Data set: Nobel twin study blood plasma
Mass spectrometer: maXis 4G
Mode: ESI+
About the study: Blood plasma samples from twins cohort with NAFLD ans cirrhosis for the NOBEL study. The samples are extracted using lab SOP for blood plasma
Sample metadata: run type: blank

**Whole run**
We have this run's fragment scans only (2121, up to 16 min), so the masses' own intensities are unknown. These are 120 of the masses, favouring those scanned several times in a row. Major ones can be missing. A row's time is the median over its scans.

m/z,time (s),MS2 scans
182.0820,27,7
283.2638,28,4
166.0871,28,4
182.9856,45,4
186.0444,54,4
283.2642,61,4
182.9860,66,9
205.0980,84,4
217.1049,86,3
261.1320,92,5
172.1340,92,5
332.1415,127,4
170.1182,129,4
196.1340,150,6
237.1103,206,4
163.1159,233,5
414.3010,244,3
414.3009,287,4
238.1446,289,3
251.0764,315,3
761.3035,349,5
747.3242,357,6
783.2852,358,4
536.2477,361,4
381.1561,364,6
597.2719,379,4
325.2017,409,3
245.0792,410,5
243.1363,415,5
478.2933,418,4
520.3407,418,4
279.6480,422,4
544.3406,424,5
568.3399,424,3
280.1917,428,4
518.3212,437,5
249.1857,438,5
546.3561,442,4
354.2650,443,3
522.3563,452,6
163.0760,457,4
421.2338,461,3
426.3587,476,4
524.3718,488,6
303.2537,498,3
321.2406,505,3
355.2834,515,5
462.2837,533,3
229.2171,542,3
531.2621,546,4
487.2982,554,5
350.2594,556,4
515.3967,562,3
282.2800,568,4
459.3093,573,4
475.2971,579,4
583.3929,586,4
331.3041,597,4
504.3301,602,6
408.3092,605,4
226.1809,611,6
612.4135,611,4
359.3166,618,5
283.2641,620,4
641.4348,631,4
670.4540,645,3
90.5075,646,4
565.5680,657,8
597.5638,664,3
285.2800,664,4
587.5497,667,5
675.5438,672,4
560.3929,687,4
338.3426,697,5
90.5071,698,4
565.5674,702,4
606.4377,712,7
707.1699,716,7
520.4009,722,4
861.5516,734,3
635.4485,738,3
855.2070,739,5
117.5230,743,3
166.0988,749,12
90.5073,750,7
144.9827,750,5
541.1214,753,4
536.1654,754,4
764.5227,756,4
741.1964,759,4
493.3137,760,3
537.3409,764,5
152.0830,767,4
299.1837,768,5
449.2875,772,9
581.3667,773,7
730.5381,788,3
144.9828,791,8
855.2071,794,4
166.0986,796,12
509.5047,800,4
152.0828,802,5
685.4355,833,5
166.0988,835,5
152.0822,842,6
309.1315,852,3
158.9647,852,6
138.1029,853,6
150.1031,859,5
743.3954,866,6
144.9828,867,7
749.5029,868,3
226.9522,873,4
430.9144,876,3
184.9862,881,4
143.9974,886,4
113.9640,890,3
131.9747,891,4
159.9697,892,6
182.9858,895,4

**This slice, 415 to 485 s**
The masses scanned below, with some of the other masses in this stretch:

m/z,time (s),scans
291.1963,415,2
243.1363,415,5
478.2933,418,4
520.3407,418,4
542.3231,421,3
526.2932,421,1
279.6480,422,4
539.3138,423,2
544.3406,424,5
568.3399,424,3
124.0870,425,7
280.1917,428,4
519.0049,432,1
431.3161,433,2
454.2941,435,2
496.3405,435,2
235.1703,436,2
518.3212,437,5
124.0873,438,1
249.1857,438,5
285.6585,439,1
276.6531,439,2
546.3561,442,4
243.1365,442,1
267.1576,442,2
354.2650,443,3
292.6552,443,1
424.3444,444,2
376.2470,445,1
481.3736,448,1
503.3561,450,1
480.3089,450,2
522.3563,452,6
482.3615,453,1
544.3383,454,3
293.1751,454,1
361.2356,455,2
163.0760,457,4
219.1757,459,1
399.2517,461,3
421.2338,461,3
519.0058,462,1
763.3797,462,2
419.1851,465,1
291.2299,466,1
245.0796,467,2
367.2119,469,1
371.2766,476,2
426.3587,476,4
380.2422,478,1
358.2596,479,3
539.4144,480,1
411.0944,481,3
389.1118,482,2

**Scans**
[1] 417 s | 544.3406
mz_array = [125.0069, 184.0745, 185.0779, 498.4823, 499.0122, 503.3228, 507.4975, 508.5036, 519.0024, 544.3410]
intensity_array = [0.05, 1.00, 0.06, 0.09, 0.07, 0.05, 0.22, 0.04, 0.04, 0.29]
Tentatively the lipid LPC 20:4 (C28H50NO7P, [M+H]+).
Annotated peaks:
544.3410 C28H51NO7P+ precursor
184.0745 C5H15NO4P+

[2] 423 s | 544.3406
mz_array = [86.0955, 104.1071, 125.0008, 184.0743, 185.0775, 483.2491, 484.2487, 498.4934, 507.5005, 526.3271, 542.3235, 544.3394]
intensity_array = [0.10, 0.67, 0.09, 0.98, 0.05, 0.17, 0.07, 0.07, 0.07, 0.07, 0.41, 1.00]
Likely the lipid LPC 20:4 (C28H50NO7P, [M+H]+).
Annotated peaks:
544.3394 C28H51NO7P+ precursor
184.0743 C5H15NO4P+
125.0008 C2H6O4P+
104.1071 C5H14NO+

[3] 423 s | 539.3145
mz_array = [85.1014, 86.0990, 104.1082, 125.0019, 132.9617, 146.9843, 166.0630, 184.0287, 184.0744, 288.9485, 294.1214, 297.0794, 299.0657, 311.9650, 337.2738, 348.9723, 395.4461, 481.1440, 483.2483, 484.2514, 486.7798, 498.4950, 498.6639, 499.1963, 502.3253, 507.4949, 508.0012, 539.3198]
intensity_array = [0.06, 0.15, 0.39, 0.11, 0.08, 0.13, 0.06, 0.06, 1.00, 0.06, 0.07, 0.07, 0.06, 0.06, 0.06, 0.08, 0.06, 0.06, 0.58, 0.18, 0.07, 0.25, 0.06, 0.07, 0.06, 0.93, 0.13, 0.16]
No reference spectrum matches. Formula: undetermined. Low-mass fragments fit 104.1082 C5H14NO+, 85.1014 C6H13+. Possible markers: 104.1082 (choline).

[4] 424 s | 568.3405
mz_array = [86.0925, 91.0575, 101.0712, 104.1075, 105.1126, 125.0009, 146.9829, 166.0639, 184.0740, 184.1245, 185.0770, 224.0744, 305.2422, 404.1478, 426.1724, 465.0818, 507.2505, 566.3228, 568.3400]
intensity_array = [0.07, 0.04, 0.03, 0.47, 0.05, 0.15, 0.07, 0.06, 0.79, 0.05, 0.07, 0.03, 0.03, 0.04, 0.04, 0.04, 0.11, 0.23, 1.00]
Tentatively the lipid LPC 22:6 (C30H50NO7P, [M+H]+). A better scan would help confirm this.
Annotated peaks:
568.3400 C30H51NO7P+ precursor
184.0740 C5H15NO4P+
166.0639 C5H13NO3P+
125.0009 C2H6O4P+
104.1075 C5H14NO+

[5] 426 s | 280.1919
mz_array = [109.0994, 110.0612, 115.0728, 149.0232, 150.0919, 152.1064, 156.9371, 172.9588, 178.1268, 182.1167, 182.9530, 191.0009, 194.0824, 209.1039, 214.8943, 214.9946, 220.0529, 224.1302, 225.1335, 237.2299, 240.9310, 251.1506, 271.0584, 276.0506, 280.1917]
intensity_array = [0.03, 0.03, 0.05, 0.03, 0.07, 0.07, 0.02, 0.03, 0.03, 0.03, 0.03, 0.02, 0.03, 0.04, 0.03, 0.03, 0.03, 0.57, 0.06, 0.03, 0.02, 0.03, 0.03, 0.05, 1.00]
The ion is C16H26NO3+. A better scan would help confirm this.

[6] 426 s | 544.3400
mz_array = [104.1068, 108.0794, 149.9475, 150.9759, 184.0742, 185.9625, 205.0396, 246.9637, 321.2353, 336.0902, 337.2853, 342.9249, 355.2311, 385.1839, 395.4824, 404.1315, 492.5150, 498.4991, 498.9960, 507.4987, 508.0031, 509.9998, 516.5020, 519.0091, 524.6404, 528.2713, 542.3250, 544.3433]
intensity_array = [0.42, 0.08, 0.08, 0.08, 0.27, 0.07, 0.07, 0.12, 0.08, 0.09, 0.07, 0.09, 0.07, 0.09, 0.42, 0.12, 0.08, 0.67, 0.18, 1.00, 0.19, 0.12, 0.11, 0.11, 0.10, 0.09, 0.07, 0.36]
Best ion formula, uncertain: C28H51NO7P+. Much of the strong signal is not assigned to this ion.

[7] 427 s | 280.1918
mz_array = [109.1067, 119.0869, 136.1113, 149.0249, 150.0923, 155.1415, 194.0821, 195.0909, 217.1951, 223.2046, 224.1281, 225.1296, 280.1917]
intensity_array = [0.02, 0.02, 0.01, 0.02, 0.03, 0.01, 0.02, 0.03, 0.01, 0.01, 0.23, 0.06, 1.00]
Ion C16H26NO3+, likely [M+H]+ of C16H25NO3; structure open. A better scan would help confirm this.
Structure candidates for C16H25NO3 [M+H]+, most likely first:
Axomadol, COc1cccc(C2(O)CC(O)CCC2CN(C)C)c1, p=0.11
not listed, p=0.89
Annotated peaks:
280.1917 C16H26NO3+ precursor
224.1281 C12H18NO3+ (C4H8 lost)
194.0821 C10H12NO3+ (C6H14 lost)
150.0923 C9H12NO+
119.0869 C9H11+

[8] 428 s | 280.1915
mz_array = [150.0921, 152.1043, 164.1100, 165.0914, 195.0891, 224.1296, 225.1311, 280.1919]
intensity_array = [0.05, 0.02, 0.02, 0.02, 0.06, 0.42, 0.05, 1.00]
Ion C16H26NO3+, likely [M+H]+ of C16H25NO3; structure open. A better scan would help confirm this.
Structure candidates for C16H25NO3 [M+H]+, most likely first:
Axomadol, COc1cccc(C2(O)CC(O)CCC2CN(C)C)c1, p=0.11
not listed, p=0.89
Annotated peaks:
280.1919 C16H26NO3+ precursor
224.1296 C12H18NO3+ (C4H8 lost)
195.0891 C10H13NO3+•
165.0914 C10H13O2+
150.0921 C9H12NO+

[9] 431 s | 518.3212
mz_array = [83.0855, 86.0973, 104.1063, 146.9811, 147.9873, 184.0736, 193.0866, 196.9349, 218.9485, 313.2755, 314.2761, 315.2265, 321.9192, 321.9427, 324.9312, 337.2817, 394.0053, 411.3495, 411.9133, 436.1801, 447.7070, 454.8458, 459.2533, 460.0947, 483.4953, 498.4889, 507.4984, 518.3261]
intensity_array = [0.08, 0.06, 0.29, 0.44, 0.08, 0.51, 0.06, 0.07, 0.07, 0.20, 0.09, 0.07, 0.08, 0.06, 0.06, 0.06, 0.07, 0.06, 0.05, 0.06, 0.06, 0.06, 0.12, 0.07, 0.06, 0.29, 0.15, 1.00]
The ion is C24H50NNaO7P+.

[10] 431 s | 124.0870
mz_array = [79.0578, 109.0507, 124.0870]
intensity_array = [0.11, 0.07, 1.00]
Best ion formula, uncertain: C6H10N3+. A better scan would help confirm this.

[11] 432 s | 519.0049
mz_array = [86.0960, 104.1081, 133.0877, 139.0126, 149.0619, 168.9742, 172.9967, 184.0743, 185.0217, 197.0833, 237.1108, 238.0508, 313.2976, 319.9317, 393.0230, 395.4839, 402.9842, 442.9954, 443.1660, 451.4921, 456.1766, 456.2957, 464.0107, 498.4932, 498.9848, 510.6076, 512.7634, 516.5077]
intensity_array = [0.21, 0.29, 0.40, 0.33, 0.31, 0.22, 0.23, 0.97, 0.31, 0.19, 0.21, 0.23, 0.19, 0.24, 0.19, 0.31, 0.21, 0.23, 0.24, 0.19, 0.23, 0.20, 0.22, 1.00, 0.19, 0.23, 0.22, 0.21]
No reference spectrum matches. Formula: undetermined. Low-mass fragments fit 104.1081 C5H14NO+, 86.0960 C5H12N+. Possible markers: 104.1081 (choline).

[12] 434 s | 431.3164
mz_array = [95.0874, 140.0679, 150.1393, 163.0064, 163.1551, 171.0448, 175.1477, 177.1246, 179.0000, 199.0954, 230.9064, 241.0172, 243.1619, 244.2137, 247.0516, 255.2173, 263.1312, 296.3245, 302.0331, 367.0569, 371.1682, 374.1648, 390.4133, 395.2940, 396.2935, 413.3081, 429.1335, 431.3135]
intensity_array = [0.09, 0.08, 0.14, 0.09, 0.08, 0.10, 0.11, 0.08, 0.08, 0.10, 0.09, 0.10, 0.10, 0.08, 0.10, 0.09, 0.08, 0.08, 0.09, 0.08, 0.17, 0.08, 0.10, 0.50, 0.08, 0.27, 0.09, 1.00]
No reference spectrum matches. Formula: undetermined. Neutral losses: H2O to 413.3081. Low-mass fragments fit 163.1551 C6H19N4O+.

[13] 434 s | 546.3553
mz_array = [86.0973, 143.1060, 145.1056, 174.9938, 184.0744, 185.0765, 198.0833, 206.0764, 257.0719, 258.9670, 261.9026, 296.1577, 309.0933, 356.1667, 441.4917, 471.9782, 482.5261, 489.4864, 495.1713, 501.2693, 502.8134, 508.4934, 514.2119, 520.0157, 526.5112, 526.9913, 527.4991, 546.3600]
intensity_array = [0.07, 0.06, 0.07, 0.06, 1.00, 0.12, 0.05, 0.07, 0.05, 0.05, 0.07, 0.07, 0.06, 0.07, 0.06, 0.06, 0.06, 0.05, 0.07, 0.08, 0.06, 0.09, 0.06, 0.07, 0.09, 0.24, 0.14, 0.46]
The ion is C28H53NO7P+. Likely class: Glycerophospholipids.
Annotated peaks:
546.3600 C28H53NO7P+ precursor
184.0744 C5H15NO4P+
86.0973 C5H12N+

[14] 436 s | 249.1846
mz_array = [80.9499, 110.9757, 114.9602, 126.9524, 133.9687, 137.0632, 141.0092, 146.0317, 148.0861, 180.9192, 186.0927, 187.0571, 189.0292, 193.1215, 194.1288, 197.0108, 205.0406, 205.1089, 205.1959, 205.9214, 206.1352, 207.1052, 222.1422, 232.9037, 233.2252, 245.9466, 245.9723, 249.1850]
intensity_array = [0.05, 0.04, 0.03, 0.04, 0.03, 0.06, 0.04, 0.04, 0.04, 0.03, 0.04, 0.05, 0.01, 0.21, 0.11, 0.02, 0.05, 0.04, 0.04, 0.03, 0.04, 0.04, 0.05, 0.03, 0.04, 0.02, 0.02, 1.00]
The ion is C16H25O2+. A better scan would help confirm this.

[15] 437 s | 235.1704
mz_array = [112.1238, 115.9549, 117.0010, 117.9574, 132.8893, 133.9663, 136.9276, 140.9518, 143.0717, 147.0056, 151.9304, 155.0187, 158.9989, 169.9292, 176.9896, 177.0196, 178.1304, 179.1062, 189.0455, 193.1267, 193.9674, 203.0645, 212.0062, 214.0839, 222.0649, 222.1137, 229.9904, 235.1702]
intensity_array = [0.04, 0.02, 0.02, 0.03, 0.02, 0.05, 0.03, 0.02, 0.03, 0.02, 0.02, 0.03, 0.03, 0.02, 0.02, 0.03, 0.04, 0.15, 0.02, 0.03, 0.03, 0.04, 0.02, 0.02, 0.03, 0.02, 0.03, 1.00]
The ion is C15H23O2+. A better scan would help confirm this.

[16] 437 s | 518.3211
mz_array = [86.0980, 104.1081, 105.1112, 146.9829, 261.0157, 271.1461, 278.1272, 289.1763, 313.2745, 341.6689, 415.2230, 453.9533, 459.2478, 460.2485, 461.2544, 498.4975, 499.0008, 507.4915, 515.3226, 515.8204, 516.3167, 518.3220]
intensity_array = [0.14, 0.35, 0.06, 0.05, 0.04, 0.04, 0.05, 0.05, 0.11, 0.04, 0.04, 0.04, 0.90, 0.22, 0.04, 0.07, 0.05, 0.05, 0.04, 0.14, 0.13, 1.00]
Tentatively the lipid LPC 16:0 (C24H50NO7P, [M+Na]+).
Annotated peaks:
459.2478 C21H41NaO7P+ (C3H9N lost)
415.2230 C19H37NaO6P+
313.2745 C19H37O3+
146.9829 C2H5NaO4P+
104.1081 C5H14NO+

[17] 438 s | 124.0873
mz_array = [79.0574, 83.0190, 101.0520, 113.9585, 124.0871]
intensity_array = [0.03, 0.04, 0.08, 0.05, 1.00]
Best ion formula, uncertain: C6H10N3+.

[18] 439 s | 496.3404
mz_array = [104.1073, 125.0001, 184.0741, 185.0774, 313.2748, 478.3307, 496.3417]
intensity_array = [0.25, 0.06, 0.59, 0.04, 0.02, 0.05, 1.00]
Appears at about the same time as scan 16, and the two masses fit one molecule, C24H50NO7P, as [M+Na]+ there and [M+H]+ here. Level 3: LPC 16:0 | C24H50NO7P | [M+H]+.
Annotated peaks:
496.3417 C24H51NO7P+ precursor
478.3307 C24H49NO6P+ (H2O lost)
313.2748 C19H37O3+
184.0741 C5H15NO4P+
125.0001 C2H6O4P+
104.1073 C5H14NO+

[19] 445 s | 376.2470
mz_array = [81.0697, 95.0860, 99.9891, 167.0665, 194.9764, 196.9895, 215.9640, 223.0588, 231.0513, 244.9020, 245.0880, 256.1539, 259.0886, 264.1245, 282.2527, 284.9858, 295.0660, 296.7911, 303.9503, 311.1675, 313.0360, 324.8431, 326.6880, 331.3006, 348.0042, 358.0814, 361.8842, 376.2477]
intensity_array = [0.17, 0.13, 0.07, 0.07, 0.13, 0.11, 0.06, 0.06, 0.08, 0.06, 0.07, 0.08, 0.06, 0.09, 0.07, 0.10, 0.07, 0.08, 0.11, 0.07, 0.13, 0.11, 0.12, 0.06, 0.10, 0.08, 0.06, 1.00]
The ion is C20H35NNaO4+. This ion alone may not settle the call.

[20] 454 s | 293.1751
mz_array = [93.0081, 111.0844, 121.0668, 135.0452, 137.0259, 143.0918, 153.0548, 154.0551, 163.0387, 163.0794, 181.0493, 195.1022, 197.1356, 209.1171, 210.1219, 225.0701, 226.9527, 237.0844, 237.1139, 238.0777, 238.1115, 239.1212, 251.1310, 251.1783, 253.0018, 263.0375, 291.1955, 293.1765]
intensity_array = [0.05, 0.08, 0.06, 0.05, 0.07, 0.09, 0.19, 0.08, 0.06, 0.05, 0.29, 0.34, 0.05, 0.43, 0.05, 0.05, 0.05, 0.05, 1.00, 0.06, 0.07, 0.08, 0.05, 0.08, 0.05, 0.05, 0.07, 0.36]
The ion is C17H25O4+.
Annotated peaks:
237.1139 C13H17O4+ (C4H8 lost)
209.1171 C12H17O3+ (C5H8O lost)
195.1022 C11H15O3+ (C6H10O lost)
181.0493 C9H9O4+
163.0387 C9H7O3+
153.0548 C8H9O3+
135.0452 C8H7O2+

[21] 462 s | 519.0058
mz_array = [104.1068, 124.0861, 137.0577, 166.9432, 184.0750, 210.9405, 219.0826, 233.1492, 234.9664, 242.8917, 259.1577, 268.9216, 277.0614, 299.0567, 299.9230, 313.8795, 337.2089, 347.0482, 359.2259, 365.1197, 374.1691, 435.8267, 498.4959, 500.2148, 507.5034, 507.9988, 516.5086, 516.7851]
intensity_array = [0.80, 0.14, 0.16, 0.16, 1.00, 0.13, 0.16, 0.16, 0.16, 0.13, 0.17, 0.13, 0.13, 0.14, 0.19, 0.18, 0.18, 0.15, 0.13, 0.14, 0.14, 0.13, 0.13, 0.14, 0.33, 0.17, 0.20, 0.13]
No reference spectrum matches. Formula: undetermined. Low-mass fragments fit 104.1068 C5H14NO+. Possible markers: 104.1068 (choline).

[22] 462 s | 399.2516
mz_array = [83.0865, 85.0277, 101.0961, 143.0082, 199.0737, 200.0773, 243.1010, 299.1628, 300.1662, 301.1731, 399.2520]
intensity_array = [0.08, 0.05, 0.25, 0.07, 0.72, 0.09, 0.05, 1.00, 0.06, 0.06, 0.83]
[M+H]+ of C18H39O7P: Tri(butoxyethyl)phosphate, CCCCOCCOP(=O)(OCCOCCCC)OCCOCCCC, or an isomer much like it. Likely class: Organic phosphoric acids and derivatives.
Structure candidates for C18H39O7P [M+H]+, most likely first:
Tri(butoxyethyl)phosphate, CCCCOCCOP(=O)(OCCOCCCC)OCCOCCCC, p=0.44
tris[2-(2-methylpropoxy)ethyl] phosphate, CC(C)COCCOP(=O)(OCCOCC(C)C)OCCOCC(C)C, p=0.03
not listed, p=0.53
Annotated peaks:
399.2520 C18H40O7P+ precursor
299.1628 C12H28O6P+
243.1010 C8H20O6P+
199.0737 C6H16O5P+
101.0961 C6H13O+
85.0277 C4H5O2+
83.0865 C6H11+

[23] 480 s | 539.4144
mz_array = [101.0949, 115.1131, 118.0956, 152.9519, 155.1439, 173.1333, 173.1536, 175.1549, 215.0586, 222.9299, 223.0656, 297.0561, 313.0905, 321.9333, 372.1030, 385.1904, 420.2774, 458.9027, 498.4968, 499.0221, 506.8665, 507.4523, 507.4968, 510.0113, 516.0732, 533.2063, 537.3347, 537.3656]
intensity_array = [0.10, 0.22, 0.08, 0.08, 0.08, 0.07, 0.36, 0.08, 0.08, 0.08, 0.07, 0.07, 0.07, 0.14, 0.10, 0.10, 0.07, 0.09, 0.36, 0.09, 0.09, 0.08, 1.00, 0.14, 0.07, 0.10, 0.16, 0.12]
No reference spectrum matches. Formula: undetermined. Low-mass fragments fit 173.1333 C13H17+, 155.1439 C10H19O+.

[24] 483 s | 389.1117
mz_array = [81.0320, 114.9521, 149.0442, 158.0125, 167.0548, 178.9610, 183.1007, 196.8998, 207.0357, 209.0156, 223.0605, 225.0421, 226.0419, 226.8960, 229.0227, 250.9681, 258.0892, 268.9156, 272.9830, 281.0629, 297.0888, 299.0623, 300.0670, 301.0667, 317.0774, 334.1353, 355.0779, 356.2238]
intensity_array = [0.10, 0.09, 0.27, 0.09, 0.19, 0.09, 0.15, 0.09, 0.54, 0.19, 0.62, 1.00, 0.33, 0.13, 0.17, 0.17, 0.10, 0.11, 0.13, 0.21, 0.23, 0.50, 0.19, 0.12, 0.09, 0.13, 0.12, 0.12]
Likely siloxane background ion.

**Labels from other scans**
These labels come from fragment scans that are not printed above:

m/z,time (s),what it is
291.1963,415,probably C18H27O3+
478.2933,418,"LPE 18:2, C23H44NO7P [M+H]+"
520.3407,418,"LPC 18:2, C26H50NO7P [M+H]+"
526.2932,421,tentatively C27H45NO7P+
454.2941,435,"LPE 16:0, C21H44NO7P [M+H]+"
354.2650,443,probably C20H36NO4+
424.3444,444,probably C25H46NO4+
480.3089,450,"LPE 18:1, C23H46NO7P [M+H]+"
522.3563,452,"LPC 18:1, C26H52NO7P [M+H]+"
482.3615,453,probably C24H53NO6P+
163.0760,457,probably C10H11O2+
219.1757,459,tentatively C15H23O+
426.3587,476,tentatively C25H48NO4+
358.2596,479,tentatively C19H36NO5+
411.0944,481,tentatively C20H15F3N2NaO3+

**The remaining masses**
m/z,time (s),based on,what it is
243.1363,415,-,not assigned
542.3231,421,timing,probably [M+Na]+ of the molecule that gives 520.3407 (LPC 18:2)
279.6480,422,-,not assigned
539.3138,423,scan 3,not assigned
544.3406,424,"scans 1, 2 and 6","likely LPC 20:4, C28H50NO7P [M+H]+"
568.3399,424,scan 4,"tentatively LPC 22:6, C30H50NO7P [M+H]+"
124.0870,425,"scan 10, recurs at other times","tentatively C6H10N3+ (perhaps background, or a peak's tail)"
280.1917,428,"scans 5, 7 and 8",probably C16H25NO3 [M+H]+
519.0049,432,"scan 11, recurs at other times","not assigned (perhaps background, or a peak's tail)"
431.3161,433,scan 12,not assigned
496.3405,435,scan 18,"LPC 16:0, C24H50NO7P [M+H]+"
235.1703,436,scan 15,probably C15H23O2+
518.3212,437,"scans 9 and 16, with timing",probably [M+Na]+ of the molecule that gives 496.3405 (LPC 16:0)
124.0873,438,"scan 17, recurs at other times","tentatively C6H10N3+ (perhaps background, or a peak's tail)"
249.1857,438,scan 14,probably C16H25O2+
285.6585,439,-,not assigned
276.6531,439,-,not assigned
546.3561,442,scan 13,C28H53NO7P+
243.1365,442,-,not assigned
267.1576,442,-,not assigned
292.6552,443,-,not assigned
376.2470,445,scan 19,probably C20H35NNaO4+
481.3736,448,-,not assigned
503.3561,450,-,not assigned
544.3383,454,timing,probably [M+Na]+ of the molecule that gives 522.3563 (LPC 18:1)
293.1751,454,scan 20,C17H25O4+
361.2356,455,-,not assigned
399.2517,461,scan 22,"Tri(butoxyethyl)phosphate or an isomer, C18H39O7P [M+H]+, usually a lab contaminant"
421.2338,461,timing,"probably [M+Na]+ of the molecule that gives 399.2517 (Tri(butoxyethyl)phosphate or an isomer), usually a lab contaminant"
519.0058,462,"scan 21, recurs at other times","not assigned (perhaps background, or a peak's tail)"
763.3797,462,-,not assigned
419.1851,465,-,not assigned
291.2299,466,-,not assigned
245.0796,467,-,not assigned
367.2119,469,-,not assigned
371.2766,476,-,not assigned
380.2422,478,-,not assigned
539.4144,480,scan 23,not assigned
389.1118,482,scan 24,probably a siloxane background ion

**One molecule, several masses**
- At 418 s, 2 masses probably come from one molecule, LPC 18:2 (C26H50NO7P): 520.3407 [M+H]+ and 542.3231 [M+Na]+.
- At 435 s, 2 masses probably come from one molecule, LPC 16:0 (C24H50NO7P): 496.3405 [M+H]+ and 518.3212 [M+Na]+.
- At 452 s, 2 masses probably come from one molecule, LPC 18:1 (C26H52NO7P): 522.3563 [M+H]+ and 544.3383 [M+Na]+.
- At 461 s, 2 masses probably come from one molecule, Tri(butoxyethyl)phosphate or an isomer (C18H39O7P), usually a lab contaminant: 399.2517 [M+H]+ and 421.2338 [M+Na]+.